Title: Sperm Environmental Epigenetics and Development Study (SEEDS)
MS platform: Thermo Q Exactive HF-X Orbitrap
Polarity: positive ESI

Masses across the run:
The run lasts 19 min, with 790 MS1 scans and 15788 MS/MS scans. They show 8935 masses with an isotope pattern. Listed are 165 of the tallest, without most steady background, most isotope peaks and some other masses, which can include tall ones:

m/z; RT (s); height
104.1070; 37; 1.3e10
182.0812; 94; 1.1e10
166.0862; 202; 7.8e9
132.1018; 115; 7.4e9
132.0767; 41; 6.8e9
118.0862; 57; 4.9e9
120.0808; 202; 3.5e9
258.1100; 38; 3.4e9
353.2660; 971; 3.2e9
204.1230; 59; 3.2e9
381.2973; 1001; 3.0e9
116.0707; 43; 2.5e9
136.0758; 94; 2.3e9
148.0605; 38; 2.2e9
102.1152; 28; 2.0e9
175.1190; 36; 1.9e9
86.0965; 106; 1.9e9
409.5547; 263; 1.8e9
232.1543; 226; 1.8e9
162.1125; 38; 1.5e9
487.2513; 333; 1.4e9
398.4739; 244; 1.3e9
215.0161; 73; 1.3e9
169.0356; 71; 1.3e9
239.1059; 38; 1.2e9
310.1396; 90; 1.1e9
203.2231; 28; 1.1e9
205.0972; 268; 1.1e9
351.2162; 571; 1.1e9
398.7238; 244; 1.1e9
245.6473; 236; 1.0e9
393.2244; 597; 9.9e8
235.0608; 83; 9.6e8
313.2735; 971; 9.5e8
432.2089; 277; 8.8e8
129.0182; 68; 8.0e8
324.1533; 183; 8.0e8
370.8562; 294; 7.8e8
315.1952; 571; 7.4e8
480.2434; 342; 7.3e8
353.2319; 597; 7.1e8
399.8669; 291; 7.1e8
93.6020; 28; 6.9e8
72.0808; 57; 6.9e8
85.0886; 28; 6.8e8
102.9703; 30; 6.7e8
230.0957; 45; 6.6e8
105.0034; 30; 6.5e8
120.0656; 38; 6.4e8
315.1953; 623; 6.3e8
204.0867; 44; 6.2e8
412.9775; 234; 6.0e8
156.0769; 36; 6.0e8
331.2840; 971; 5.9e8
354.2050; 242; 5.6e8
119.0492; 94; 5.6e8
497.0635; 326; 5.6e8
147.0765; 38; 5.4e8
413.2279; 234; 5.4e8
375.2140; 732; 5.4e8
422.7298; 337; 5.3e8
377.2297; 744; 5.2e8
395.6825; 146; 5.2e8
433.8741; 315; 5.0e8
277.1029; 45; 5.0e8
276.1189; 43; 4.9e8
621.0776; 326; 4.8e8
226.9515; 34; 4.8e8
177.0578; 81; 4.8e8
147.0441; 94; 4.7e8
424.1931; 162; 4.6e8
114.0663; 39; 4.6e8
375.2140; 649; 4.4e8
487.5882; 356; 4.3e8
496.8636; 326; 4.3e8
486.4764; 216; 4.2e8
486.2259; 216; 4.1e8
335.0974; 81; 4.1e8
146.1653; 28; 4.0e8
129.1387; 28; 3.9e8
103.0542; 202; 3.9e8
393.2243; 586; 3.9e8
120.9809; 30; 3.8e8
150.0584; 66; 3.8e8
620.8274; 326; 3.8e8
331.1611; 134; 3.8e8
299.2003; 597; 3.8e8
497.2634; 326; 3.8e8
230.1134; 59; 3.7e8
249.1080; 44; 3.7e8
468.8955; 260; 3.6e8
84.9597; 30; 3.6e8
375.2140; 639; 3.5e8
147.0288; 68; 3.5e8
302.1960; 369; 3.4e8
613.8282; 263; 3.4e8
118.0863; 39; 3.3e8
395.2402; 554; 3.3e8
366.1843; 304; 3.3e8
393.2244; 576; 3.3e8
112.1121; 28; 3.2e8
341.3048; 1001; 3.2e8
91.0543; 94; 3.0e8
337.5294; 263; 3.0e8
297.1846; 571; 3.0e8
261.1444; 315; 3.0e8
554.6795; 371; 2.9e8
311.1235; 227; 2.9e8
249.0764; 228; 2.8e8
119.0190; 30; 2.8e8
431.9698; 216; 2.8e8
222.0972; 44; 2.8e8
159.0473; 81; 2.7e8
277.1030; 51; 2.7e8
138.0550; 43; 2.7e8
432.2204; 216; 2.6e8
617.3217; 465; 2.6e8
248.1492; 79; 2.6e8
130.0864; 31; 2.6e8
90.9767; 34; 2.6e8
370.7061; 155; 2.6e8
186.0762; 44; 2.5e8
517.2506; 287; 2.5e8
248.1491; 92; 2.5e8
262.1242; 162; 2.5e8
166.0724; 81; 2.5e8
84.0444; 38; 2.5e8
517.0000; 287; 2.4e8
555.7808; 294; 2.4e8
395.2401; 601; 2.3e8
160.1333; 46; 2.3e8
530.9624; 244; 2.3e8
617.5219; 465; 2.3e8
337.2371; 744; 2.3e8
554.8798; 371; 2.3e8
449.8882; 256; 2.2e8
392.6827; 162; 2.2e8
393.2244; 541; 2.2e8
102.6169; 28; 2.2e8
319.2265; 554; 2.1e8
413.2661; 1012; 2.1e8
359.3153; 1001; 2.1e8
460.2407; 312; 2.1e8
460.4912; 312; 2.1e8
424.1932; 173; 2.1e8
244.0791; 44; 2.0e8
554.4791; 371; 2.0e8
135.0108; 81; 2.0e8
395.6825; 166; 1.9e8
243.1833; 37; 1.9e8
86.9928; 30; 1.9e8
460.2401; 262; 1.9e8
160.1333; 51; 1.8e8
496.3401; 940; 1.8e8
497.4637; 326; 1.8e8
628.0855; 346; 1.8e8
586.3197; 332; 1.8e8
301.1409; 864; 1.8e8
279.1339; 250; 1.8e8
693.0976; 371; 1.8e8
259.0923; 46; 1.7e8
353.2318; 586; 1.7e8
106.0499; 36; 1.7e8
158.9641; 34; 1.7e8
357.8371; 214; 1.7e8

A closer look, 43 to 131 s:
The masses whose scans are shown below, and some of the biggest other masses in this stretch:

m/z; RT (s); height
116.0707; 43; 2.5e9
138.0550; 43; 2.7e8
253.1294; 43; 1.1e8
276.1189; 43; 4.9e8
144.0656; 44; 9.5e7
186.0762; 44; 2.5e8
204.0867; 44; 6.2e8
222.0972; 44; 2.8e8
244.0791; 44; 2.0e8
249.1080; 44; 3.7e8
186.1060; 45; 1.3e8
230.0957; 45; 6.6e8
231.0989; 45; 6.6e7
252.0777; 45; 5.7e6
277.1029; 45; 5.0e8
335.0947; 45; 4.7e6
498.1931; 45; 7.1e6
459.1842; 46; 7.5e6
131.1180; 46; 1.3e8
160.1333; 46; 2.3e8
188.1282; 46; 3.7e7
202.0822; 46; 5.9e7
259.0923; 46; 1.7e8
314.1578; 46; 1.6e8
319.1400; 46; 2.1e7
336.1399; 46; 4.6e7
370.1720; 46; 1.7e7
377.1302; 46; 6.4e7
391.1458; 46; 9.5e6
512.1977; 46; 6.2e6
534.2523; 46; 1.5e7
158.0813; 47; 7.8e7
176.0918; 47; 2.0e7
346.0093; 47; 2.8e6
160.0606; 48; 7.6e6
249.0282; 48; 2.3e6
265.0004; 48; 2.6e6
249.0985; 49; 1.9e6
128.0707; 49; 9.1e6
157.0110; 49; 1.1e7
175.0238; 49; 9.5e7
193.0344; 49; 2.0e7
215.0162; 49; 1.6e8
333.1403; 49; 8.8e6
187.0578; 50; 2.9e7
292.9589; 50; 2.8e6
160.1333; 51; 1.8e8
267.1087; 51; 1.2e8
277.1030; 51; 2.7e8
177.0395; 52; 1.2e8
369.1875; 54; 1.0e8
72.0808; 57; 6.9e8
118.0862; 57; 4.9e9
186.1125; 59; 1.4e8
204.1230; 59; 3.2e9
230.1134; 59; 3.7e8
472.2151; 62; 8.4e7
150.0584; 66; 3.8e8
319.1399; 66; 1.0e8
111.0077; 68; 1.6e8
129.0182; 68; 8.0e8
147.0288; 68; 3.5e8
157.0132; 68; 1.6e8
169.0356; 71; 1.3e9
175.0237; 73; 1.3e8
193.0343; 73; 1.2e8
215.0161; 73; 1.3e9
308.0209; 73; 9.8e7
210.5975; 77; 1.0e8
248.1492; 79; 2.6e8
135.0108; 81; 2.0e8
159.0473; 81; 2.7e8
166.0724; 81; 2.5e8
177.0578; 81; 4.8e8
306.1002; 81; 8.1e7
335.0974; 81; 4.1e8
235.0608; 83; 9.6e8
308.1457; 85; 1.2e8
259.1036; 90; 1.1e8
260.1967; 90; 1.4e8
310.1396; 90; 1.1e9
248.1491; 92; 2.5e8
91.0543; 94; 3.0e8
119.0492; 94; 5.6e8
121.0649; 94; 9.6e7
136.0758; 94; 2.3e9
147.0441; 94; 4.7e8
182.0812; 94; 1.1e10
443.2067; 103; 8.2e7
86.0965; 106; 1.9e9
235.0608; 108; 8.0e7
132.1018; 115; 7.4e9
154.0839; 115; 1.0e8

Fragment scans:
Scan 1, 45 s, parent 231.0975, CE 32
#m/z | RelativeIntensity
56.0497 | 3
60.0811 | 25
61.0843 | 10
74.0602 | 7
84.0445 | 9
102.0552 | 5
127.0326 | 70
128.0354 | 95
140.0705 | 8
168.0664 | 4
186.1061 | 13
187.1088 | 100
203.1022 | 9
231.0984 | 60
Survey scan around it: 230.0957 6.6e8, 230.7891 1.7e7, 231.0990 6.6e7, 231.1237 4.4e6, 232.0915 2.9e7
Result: Ion formula C9H15N2O5+; adduct and structure open. This scan alone may not settle the call.

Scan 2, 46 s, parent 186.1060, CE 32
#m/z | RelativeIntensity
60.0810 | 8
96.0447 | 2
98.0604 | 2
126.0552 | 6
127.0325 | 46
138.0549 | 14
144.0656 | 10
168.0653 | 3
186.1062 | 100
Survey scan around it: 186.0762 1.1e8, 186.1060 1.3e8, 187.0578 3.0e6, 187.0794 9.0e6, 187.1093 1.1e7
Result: Ion formula probably C8H16N3S+.
Peak assignments: 60.0810 C3H10N+; 127.0325 C5H7N2S+ (C3H9N lost); 186.1062 precursor

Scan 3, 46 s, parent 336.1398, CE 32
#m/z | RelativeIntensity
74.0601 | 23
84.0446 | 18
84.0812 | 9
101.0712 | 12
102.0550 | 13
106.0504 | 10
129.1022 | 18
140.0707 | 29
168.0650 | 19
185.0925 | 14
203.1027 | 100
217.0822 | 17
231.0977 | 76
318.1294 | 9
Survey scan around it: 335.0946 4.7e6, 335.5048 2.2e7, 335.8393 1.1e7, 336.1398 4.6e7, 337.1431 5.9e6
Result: [M+H]+ of C12H21N3O8; a weak lead is Thr-Glu-Ser, CC(O)C(N)C(=O)NC(CCC(=O)O)C(=O)NC(CO)C(=O)O or something close to it.
Peak assignments: 74.0601 C3H8NO+; 84.0446 C4H6NO+; 84.0812 C5H10N+; 101.0712 C4H9N2O+; 102.0550 C4H8NO2+; 106.0504 C3H8NO3+; 129.1022 C6H13N2O+; 140.0707 C7H10NO2+; 168.0650 C8H10NO3+; 185.0925 C8H13N2O3+; 203.1027 C8H15N2O4+; 217.0822 C8H13N2O5+; 231.0977 C9H15N2O5+; 318.1294 C12H20N3O7+ (H2O lost)
Ranked candidates for C12H21N3O8 [M+H]+: Thr-Glu-Ser, CC(O)C(N)C(=O)NC(CCC(=O)O)C(=O)NC(CO)C(=O)O (38%); not listed (62%)

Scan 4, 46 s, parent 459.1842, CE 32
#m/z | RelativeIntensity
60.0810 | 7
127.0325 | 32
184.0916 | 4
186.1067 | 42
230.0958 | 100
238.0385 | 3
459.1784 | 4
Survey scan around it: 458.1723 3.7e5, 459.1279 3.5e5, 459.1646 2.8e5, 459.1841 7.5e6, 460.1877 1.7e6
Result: Ion formula probably C18H31N6O4S2+.
Peak assignments: 60.0810 C3H10N+; 127.0325 C5H7N2S+; 186.1067 C8H16N3S+

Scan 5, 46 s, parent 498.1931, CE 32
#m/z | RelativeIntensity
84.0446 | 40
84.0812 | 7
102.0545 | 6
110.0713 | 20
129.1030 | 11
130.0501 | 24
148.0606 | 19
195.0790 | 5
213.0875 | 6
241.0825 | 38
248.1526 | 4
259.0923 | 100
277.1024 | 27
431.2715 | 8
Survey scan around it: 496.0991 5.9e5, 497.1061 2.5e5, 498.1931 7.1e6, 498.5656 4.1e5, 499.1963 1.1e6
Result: C17H29N7NaO9+; most likely C17H29N7O9 as [M+Na]+. No structure assigned. This ion alone may not settle the call.
Peak assignments: 84.0446 C4H6NO+; 84.0812 C5H10N+; 102.0545 C4H8NO2+; 110.0713 C5H8N3+; 129.1030 C6H13N2O+; 130.0501 C5H8NO3+; 148.0606 C5H10NO4+

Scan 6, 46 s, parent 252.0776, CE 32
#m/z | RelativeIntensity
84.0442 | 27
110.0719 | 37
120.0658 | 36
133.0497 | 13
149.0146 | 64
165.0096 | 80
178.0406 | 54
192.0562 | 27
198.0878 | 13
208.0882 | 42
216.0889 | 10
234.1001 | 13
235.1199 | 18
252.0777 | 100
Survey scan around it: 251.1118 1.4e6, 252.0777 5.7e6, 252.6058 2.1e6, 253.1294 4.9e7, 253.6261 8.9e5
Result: [M+Na]+ of C9H15N3O2S, probably Ergothioneine, C[N+](C)(C)C(Cc1cnc([S-])[nH]1)C(=O)O. Likely class: Carboxylic acids and derivatives. This ion alone may not settle the call.
Peak assignments: 84.0442 C4H6NO+; 110.0719 C5H8N3+ histidine immonium; 149.0146 C5H6N2NaS+; 165.0096 C5H6N2NaOS+ (C4H9NO lost); 178.0406 C6H9N3NaS+ (C3H6O2 lost); 192.0562 C7H11N3NaS+ (C2H4O2 lost); 208.0882 C8H15N3NaS+ (CO2 lost); 252.0777 precursor

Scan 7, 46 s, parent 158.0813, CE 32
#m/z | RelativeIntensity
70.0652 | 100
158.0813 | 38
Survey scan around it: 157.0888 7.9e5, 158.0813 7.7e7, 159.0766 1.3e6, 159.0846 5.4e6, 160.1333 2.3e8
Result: C7H12NO3+; most likely C7H11NO3 as [M+H]+. No structure assigned. Likely class: Carboxylic acids and derivatives.
Peak assignments: 70.0652 C4H8N+ (C3H4O3 lost); 158.0813 precursor
Ranked candidates for C7H11NO3 [M+H]+: N-acetylproline, CC(=O)N1CCCC1C(=O)O (15%); not listed (85%)

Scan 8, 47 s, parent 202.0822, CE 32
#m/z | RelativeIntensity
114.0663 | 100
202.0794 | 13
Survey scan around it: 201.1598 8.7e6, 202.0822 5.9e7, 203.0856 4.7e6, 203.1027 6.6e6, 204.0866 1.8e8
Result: Ion formula C7H12N3O4+; adduct and structure open. This scan alone may not settle the call.
Peak assignments: 114.0663 C4H8N3O+ (C3H4O3 lost)

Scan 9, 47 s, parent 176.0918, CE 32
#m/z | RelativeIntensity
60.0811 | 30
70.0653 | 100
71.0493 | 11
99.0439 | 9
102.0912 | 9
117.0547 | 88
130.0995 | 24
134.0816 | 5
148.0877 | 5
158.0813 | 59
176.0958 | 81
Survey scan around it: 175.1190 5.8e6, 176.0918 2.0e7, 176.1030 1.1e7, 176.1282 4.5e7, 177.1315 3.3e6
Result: C7H14NO4+; most likely C7H13NO4 as [M+H]+. No structure assigned. The spectrum may be mixed.
Peak assignments: 60.0811 C3H10N+; 70.0653 C4H8N+; 71.0493 C4H7O+; 99.0439 C5H7O2+ (C2H7NO2 lost); 102.0912 C5H12NO+ (C2H2O3 lost); 117.0547 C5H9O3+ (C2H5NO lost); 134.0816 C5H12NO3+ (C2H2O lost); 158.0813 C7H12NO3+ (H2O lost)

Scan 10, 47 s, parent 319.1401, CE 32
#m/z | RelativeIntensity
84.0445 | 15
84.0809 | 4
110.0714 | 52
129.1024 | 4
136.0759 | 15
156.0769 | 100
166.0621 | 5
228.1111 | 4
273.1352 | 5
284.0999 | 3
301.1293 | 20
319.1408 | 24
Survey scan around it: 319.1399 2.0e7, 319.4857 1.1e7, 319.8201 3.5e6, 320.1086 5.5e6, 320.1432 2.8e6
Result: [M+H]+ of C15H18N4O4; probably YH dipeptide, NC(Cc1ccc(O)cc1)C(=O)NC(Cc1cnc[nH]1)C(=O)O or a near isomer. Likely class: Carboxylic acids and derivatives.
Peak assignments: 84.0445 C4H6NO+; 84.0809 C5H10N+; 110.0714 C5H8N3+; 136.0759 C8H10NO+; 156.0769 C6H10N3O2+; 166.0621 C7H8N3O2+; 273.1352 C14H17N4O2+ (CH2O2 lost); 301.1293 C15H17N4O3+ (H2O lost); 319.1408 precursor

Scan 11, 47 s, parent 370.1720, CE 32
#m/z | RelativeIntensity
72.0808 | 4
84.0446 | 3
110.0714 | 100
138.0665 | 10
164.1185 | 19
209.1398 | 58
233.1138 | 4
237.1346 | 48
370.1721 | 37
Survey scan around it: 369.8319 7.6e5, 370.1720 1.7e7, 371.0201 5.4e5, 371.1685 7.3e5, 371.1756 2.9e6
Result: [M+H]+ of C15H23N5O6; a weak lead is CC(C)C(NC(=O)C(N)Cc1cnc[nH]1)C(=O)NC(CC(=O)O)C(=O)O or something close to it. Likely class: Polypeptides.
Peak assignments: 72.0808 C4H10N+; 110.0714 C5H8N3+; 138.0665 C6H8N3O+; 164.1185 C9H14N3+; 209.1398 C10H17N4O+; 233.1138 C9H17N2O5+; 237.1346 C11H17N4O2+; 370.1721 precursor

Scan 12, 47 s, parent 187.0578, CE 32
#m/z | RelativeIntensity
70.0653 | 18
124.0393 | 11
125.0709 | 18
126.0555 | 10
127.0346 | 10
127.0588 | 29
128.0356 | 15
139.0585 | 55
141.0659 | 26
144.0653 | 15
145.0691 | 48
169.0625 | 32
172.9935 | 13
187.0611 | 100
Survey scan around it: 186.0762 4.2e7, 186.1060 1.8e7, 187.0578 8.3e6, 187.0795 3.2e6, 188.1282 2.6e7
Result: Fragments with one fitting formula: 141.0659 C6H9N2O2+. Formula: undetermined. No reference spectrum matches.

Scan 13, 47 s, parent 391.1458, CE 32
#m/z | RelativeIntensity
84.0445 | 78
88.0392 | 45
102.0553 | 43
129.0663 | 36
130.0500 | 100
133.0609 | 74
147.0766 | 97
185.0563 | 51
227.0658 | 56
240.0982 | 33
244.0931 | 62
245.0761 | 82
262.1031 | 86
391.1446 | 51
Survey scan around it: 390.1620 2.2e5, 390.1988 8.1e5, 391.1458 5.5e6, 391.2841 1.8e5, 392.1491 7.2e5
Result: [M+H]+ of C14H22N4O9; a weak lead is Asp-Glu-Gln, NC(=O)CCC(NC(=O)C(CCC(=O)O)NC(=O)C(N)CC(=O)O)C(=O)O or something close to it.
Peak assignments: 84.0445 C4H6NO+; 88.0392 C3H6NO2+; 102.0553 C4H8NO2+; 129.0663 C5H9N2O2+; 130.0500 C5H8NO3+; 133.0609 C4H9N2O3+; 147.0766 C5H11N2O3+; 185.0563 C7H9N2O4+; 227.0658 C9H11N2O5+; 240.0982 C10H14N3O4+; 244.0931 C9H14N3O5+; 245.0761 C9H13N2O6+; 262.1031 C9H16N3O6+; 391.1446 precursor

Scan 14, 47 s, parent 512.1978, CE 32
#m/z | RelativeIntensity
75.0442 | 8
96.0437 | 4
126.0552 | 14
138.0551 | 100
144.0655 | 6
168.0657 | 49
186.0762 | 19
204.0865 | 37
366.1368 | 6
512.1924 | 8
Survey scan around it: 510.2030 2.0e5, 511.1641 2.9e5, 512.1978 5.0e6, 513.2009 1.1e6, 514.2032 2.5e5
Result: [M+H-H2O]+ of C20H35NO15; a weak lead is globo-H, CC(=O)NC1C(O)OC(CO)C(O)C1OC1OC(CO)C(O)C(O)C1OC1OC(C)C(O)C(O)C1O or something close to it.
Peak assignments: 75.0442 C3H7O2+; 96.0437 C5H6NO+; 126.0552 C6H8NO2+; 138.0551 C7H8NO2+; 144.0655 C6H10NO3+; 168.0657 C8H10NO3+; 186.0762 C8H12NO4+; 204.0865 C8H14NO5+; 512.1924 precursor
Ranked candidates for C20H35NO15 [M+H-H2O]+: globo-H, CC(=O)NC1C(O)OC(CO)C(O)C1OC1OC(CO)C(O)C(O)C1OC1OC(C)C(O)C(O)C1O (31%); Glycan Le-X Trisaccharide, CC(=O)NC1C(O)OC(CO)C(OC2OC(CO)C(O)C(O)C2O)C1OC1OC(C)C(O)C(O)C1O (8%); Glycan Le-A Trisaccharide, CC(=O)NC1C(O)OC(CO)C(OC2OC(C)C(O)C(O)C2O)C1OC1OC(CO)C(O)C(O)C1O (6%); not listed (55%)

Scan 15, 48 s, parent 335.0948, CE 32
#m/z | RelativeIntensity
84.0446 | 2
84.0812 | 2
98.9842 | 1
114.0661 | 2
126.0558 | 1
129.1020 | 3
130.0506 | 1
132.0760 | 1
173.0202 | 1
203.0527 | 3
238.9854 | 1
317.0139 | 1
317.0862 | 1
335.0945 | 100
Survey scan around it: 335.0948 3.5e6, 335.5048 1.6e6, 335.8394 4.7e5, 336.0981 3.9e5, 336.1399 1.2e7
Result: Mass differences fit C5H8O4 to 203.0527. Fragments with one fitting formula: 129.1020 C6H13N2O+, 114.0661 C4H8N3O+, 84.0812 C5H10N+, 84.0446 C4H6NO+. Commonly read as 84.0812 (lysine or pipecolate immonium), 84.0446 (glutamate or glutamine fragment), though other structures fit. Tentative formulas, best first: C9H15N6O8+, score 0.34. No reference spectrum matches.

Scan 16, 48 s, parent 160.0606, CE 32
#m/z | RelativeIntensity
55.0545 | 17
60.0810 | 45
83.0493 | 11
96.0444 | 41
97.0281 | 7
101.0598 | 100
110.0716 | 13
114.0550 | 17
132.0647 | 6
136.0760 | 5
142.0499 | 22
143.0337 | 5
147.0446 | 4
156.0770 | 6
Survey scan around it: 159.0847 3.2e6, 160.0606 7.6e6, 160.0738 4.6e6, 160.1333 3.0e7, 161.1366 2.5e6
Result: Ion formula probably C6H10NO4+. The spectrum may be mixed.
Peak assignments: 55.0545 C4H7+; 60.0810 C3H10N+ (C3O4 lost); 83.0493 C5H7O+ (CH3NO3 lost); 96.0444 C5H6NO+ (CH2O2 + H2O lost); 97.0281 C5H5O2+ (CH5NO2 lost); 101.0598 C5H9O2+ (CHNO2 lost); 114.0550 C5H8NO2+ (CH2O2 lost); 132.0647 C5H10NO3+ (CO lost); 142.0499 C6H8NO3+ (H2O lost); 143.0337 C6H7O4+ (NH3 lost)

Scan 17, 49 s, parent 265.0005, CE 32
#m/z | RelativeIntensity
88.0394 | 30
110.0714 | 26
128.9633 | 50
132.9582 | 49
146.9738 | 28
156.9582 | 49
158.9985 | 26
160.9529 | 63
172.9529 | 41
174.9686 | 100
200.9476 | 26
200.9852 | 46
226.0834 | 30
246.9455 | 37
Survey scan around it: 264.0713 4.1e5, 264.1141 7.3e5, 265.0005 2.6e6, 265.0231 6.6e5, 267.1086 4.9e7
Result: Likely inorganic or metal-containing ion.

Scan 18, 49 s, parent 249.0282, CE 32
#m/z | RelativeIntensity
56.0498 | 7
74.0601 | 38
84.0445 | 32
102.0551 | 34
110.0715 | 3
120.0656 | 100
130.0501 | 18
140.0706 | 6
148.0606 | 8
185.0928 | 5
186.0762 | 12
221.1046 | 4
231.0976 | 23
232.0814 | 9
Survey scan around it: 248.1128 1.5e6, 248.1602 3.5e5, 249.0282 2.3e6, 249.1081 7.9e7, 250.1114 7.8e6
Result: Fragments with one fitting formula: 148.0606 C5H10NO4+, 140.0706 C7H10NO2+, 130.0501 C5H8NO3+, 102.0551 C4H8NO2+, 84.0445 C4H6NO+, 74.0601 C3H8NO+, 56.0498 C3H6N+. Commonly read as 84.0445 (glutamate or glutamine fragment), though other structures fit. Formula: undetermined. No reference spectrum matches. The spectrum may be mixed.

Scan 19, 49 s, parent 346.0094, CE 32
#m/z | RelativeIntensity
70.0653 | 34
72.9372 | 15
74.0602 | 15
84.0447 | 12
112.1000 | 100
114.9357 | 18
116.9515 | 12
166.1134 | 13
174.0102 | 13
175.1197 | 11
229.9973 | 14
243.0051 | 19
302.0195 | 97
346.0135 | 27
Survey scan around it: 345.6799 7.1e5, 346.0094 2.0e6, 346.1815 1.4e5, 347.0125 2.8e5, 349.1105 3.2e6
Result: Reads as iron adduct ion (FeC10H14N2O8+).

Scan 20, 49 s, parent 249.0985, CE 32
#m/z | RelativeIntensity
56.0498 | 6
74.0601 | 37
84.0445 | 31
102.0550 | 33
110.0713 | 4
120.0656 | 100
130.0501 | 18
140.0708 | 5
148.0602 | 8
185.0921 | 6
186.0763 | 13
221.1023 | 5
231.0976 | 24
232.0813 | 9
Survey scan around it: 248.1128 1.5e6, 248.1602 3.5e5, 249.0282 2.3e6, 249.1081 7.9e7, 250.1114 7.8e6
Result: Ion formula probably C11H13N4O3+. This spectrum alone may not be enough to confirm it. The spectrum may be mixed.

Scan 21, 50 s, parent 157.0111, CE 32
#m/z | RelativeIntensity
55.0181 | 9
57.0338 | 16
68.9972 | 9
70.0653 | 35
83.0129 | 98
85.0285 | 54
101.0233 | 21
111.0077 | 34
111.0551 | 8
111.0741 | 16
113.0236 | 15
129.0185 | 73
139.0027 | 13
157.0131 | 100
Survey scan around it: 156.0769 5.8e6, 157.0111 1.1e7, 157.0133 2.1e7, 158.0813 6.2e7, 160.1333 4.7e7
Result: Fragments with one fitting formula: 101.0233 C4H5O3+, 85.0285 C4H5O2+, 57.0338 C3H5O+, 55.0181 C3H3O+. Formula: undetermined. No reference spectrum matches.

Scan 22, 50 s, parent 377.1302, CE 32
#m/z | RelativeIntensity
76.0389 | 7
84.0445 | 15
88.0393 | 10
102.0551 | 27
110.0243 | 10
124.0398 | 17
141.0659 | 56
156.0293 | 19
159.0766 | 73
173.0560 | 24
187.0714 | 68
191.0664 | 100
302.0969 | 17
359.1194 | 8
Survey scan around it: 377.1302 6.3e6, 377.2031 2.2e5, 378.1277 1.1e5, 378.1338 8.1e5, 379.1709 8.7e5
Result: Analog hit: Epitalon | CC(N)C(=O)NC(CCC(=O)O)C(=O)NC(CC(=O)O)C(=O)NCC(=O)O | [M+H]+ | delta -14.0157 | -CH2. 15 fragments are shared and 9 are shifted. Likely C13H20N4O9, observed as [M+H]+. The link is tentative.
Peak assignments: 76.0389 C2H6NO2+; 84.0445 C4H6NO+; 88.0393 C3H6NO2+; 102.0551 C4H8NO2+; 110.0243 C5H4NO2+; 141.0659 C6H9N2O2+; 156.0293 C6H6NO4+; 159.0766 C6H11N2O3+; 173.0560 C6H9N2O4+; 187.0714 C7H11N2O4+; 191.0664 C6H11N2O5+

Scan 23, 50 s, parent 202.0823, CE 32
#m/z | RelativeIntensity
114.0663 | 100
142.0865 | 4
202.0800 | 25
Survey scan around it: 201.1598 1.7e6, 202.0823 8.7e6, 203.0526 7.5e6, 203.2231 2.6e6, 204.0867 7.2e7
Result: Ion formula C7H12N3O4+; adduct and structure open.
Peak assignments: 114.0663 C4H8N3O+ (C3H4O3 lost); 202.0800 precursor

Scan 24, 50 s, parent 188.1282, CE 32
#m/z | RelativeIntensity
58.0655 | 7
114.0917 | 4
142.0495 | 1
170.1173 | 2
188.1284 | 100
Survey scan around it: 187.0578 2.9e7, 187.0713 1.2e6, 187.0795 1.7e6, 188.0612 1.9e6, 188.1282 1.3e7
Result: Ion formula C9H18NO3+; adduct and structure open.
Peak assignments: 58.0655 C3H8N+; 114.0917 C6H12NO+ (C3H6O2 lost); 170.1173 C9H16NO2+ (H2O lost); 188.1284 precursor

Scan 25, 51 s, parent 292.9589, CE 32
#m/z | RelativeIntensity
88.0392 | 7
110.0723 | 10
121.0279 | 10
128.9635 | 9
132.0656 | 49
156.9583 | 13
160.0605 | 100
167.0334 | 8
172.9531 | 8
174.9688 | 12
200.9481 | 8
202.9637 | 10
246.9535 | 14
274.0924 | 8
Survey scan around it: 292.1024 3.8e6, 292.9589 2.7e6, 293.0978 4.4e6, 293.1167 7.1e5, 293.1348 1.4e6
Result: Fragments with one fitting formula: 88.0392 C3H6NO2+. Formula: undetermined. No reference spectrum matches. The spectrum may be mixed.

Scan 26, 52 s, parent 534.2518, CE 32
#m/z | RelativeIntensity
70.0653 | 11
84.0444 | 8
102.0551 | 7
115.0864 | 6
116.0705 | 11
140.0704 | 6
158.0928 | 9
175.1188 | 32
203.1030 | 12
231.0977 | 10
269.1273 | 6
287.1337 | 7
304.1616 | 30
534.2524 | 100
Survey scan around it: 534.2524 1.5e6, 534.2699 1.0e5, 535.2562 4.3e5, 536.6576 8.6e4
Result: Ion formula C20H36N7O10+; adduct and structure open. Likely class: Polypeptides.
Peak assignments: 70.0653 C4H8N+; 84.0444 C4H6NO+; 102.0551 C4H8NO2+; 115.0864 C5H11N2O+; 116.0705 C5H10NO2+; 140.0704 C7H10NO2+; 158.0928 C6H12N3O2+; 175.1188 C6H15N4O2+; 203.1030 C8H15N2O4+; 231.0977 C9H15N2O5+; 269.1273 C14H15N5O+•; 287.1337 C10H23O9+; 304.1616 C11H22N5O5+; 534.2524 precursor

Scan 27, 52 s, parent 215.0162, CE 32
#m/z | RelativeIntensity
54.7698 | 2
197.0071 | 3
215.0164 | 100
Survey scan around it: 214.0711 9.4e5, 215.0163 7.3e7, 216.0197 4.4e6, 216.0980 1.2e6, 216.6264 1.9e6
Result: Ion formula C6H8NaO7+; adduct and structure open. This scan alone may not settle the call.

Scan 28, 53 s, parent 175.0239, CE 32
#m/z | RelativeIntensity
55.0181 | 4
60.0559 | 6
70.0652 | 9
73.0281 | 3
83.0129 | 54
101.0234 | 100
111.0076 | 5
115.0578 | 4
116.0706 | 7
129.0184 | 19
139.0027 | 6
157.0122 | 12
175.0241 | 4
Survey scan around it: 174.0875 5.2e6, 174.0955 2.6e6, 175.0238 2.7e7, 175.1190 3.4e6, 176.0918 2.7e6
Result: Ion formula C6H7O6+; adduct and structure open.
Peak assignments: 83.0129 C4H3O2+ (C2H4O4 lost); 101.0234 C4H5O3+ (C2H2O3 lost); 111.0076 C5H3O3+ (CH2O2 + H2O lost); 129.0184 C5H5O4+ (CH2O2 lost); 175.0241 precursor

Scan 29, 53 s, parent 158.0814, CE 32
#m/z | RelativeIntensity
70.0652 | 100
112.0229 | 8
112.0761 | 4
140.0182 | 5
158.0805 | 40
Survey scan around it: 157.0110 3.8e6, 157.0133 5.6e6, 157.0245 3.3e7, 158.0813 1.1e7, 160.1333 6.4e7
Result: Appears at about the same time as scan 9, and the two masses fit one molecule, C7H13NO4, as [M+H]+ there and [M+H-H2O]+ here. The ion is then C7H12NO3+.
Peak assignments: 70.0652 C4H8N+ (C3H4O3 lost); 112.0761 C6H10NO+ (CH2O2 lost); 158.0805 precursor

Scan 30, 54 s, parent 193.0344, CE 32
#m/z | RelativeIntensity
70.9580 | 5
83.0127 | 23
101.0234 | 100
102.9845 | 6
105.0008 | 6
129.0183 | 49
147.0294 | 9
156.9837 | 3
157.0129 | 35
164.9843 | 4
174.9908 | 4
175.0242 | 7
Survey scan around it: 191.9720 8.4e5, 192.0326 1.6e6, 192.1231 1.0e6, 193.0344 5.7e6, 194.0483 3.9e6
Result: C6H9O7+; most likely C6H8O7 as [M+H]+. No structure assigned. Likely class: Carboxylic acids and derivatives.
Peak assignments: 83.0127 C4H3O2+; 101.0234 C4H5O3+ (C2H4O4 lost); 129.0183 C5H5O4+ (CH2O2 + H2O lost); 147.0294 C5H7O5+ (CH2O2 lost); 157.0129 C6H5O5+ (2 H2O lost); 175.0242 C6H7O6+ (H2O lost)
Ranked candidates for C6H8O7 [M+H]+: 3-hydroxypropane-1,1,3-tricarboxylic acid, O=C(O)C(O)CC(C(=O)O)C(=O)O (12%); Isocitric acid, O=C(O)CC(C(=O)O)C(O)C(=O)O (12%); 2-(formyloxymethyl)-3-hydroxybutanedioic acid, O=COCC(C(=O)O)C(O)C(=O)O (7%); Citric acid, O=C(O)CC(O)(CC(=O)O)C(=O)O (7%); 5-dehydro-4-deoxy-glucaric acid, O=C(O)C(=O)CC(O)C(O)C(=O)O (6%); not listed (56%)

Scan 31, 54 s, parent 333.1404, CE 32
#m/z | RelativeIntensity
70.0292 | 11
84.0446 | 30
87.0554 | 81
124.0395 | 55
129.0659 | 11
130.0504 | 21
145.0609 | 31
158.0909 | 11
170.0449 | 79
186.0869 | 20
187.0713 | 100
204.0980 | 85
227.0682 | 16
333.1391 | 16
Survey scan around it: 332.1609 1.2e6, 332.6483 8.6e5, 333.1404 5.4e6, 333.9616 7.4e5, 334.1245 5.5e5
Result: C12H21N4O7+; most likely C12H20N4O7 as [M+H]+. No structure assigned. Likely class: Carboxylic acids and derivatives.
Peak assignments: 70.0292 C3H4NO+; 84.0446 C4H6NO+; 87.0554 C3H7N2O+; 124.0395 C6H6NO2+; 129.0659 C5H9N2O2+; 130.0504 C5H8NO3+; 145.0609 C5H9N2O3+; 170.0449 C7H8NO4+; 186.0869 C7H12N3O3+; 187.0713 C7H11N2O4+; 204.0980 C7H14N3O4+; 333.1391 precursor
Ranked candidates for C12H20N4O7 [M+H]+: CC(NC(=O)C(CC(N)=O)NC(=O)CCC(N)C(=O)O)C(=O)O (in silico) (11%); not listed (89%)

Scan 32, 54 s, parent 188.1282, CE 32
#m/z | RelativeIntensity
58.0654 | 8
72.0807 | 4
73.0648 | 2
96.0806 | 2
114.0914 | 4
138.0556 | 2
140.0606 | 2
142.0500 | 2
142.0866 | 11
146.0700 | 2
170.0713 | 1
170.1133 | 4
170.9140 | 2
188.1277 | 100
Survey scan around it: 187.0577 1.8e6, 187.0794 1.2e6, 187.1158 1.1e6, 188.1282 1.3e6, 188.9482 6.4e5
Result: Ion formula C9H18NO3+; adduct and structure open.
Peak assignments: 58.0654 C3H8N+; 72.0807 C4H10N+; 73.0648 C4H9O+; 96.0806 C6H10N+ (C3H8O3 lost); 114.0914 C6H12NO+ (C3H6O2 lost); 142.0866 C7H12NO2+ (C2H6O lost); 188.1277 precursor

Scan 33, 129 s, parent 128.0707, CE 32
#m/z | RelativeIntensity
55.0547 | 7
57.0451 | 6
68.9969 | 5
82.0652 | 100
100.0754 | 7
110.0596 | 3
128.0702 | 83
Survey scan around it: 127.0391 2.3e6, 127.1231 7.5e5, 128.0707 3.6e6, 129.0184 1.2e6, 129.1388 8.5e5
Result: Ion formula C6H10NO2+; adduct and structure open.
Peak assignments: 55.0547 C4H7+ (C2H3NO2 lost); 68.9969 C3HO2+ (C3H9N lost); 82.0652 C5H8N+ (CH2O2 lost); 100.0754 C5H10NO+ (CO lost); 128.0702 precursor
Ranked candidates: O=C(O)C1=NCCCC1 as [M+H]+ (26%); Isoguvacine, O=C(O)C1=CCNCC1 as [M+H]+ (7%); O=C(O)C1CCC(O)CN1 as [M+H-H2O]+ (4%); 4-Methylene-proline, C=C1CNC(C(=O)O)C1 as [M+H]+ (4%); not listed (59%)

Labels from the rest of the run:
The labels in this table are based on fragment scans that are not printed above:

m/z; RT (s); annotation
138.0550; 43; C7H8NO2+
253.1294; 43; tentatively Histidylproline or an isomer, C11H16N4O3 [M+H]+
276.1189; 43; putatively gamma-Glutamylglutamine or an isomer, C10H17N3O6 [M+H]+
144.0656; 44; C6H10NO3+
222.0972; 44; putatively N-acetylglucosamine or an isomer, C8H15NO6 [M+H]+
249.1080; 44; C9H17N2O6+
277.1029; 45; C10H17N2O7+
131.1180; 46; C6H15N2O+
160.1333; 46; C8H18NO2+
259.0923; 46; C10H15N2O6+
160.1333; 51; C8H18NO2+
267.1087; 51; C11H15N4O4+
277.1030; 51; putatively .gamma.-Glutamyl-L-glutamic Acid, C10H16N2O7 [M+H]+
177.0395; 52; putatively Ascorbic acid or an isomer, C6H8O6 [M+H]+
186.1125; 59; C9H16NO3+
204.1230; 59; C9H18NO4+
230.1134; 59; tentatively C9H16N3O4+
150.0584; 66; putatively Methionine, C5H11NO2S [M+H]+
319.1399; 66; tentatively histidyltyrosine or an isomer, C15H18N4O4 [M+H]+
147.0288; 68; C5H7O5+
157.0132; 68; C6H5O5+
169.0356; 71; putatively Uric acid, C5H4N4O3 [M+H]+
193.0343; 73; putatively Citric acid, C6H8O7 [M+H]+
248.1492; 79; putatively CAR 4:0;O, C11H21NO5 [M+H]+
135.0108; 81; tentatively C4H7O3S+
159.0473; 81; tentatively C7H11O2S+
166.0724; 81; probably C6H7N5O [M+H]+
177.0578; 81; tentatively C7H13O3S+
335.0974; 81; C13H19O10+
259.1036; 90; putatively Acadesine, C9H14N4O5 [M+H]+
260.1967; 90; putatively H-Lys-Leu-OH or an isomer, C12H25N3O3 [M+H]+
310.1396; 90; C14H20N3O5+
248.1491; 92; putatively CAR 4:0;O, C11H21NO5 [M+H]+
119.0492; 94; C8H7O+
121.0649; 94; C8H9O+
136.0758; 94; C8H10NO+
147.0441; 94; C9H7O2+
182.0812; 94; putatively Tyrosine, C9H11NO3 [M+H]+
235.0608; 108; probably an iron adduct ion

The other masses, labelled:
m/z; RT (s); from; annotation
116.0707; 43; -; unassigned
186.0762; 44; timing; probably [M+H-2H2O]+ of the molecule that gives 222.0972 (putatively N-acetylglucosamine or an isomer)
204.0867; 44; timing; probably [M+H-H2O]+ of the molecule that gives 222.0972 (putatively N-acetylglucosamine or an isomer)
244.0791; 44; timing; probably [M+Na]+ of the molecule that gives 222.0972 (putatively N-acetylglucosamine or an isomer)
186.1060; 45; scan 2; tentatively C8H16N3S+
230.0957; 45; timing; probably [M+H]+ of the molecule that gives 252.0777 (likely Ergothioneine)
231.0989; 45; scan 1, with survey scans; probably an isotope peak of 230.0957, and not the ion that its scan alone suggests
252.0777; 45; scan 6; likely Ergothioneine, C9H15N3O2S [M+Na]+
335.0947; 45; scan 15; unassigned
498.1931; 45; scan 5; probably C17H29N7O9 [M+Na]+
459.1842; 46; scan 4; tentatively C18H31N6O4S2+
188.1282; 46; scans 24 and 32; C9H18NO3+
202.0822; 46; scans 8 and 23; probably C7H12N3O4+
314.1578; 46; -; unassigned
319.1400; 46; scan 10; likely YH dipeptide or an isomer, C15H18N4O4 [M+H]+
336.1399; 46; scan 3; tentatively Thr-Glu-Ser or an isomer, C12H21N3O8 [M+H]+
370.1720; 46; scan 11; tentatively CC(C)C(NC(=O)C(N)Cc1cnc[nH]1)C(=O)NC(CC(=O)O)C(=O)O or an isomer, C15H23N5O6 [M+H]+
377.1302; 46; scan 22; probably C13H20N4O9 [M+H]+
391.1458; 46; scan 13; tentatively Asp-Glu-Gln or an isomer, C14H22N4O9 [M+H]+
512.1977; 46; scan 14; tentatively globo-H or an isomer, C20H35NO15 [M+H-H2O]+
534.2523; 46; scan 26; C20H36N7O10+
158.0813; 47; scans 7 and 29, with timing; probably [M+H-H2O]+ of the molecule that gives 176.0918 (C7H13NO4)
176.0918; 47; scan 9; probably C7H13NO4 [M+H]+ (the spectrum may be mixed)
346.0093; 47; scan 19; probably an iron adduct ion
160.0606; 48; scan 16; tentatively C6H10NO4+ (the spectrum may be mixed)
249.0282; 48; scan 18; unassigned
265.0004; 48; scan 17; probably an inorganic or metal-containing ion
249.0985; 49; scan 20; tentatively C11H13N4O3+ (the spectrum may be mixed)
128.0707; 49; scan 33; C6H10NO2+
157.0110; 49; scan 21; unassigned
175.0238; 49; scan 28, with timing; probably [M+H-H2O]+ of the molecule that gives 193.0344 (C6H8O7)
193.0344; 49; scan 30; probably C6H8O7 [M+H]+
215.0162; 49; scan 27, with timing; probably [M+Na]+ of the molecule that gives 193.0344 (C6H8O7)
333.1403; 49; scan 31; probably C12H20N4O7 [M+H]+
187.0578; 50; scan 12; unassigned
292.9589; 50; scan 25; unassigned
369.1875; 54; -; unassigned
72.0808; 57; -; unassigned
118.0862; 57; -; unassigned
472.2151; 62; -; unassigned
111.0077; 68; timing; probably [M+H-2H2O]+ of the molecule that gives 147.0288 (C5H6O5)
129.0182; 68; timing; probably [M+H-H2O]+ of the molecule that gives 147.0288 (C5H6O5)
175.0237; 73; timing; probably [M+H-H2O]+ of the molecule that gives 193.0343 (putatively Citric acid)
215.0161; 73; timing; probably [M+Na]+ of the molecule that gives 193.0343 (putatively Citric acid)
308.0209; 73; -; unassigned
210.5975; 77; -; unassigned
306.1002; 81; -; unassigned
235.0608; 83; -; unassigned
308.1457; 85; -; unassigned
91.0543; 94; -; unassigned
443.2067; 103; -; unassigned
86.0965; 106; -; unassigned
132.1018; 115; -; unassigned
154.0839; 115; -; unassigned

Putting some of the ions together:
- At 44 s, 4 masses probably come from one molecule, putatively N-acetylglucosamine or an isomer (C8H15NO6): 222.0972 [M+H]+, 244.0791 [M+Na]+, 204.0867 [M+H-H2O]+ and 186.0762 [M+H-2H2O]+.
- At 45 s, 2 masses probably come from one molecule, likely Ergothioneine (C9H15N3O2S): 252.0777 [M+Na]+ and 230.0957 [M+H]+.
- At 47 s, 2 masses probably come from one molecule, C7H13NO4: 176.0918 [M+H]+ and 158.0813 [M+H-H2O]+.
- At 49 s, 3 masses probably come from one molecule, C6H8O7: 193.0344 [M+H]+, 215.0162 [M+Na]+ and 175.0238 [M+H-H2O]+.
- At 68 s, 3 masses probably come from one molecule, C5H6O5: 147.0288 [M+H]+, 129.0182 [M+H-H2O]+ and 111.0077 [M+H-2H2O]+.
- At 73 s, 3 masses probably come from one molecule, putatively Citric acid (C6H8O7): 193.0343 [M+H]+, 215.0161 [M+Na]+ and 175.0237 [M+H-H2O]+.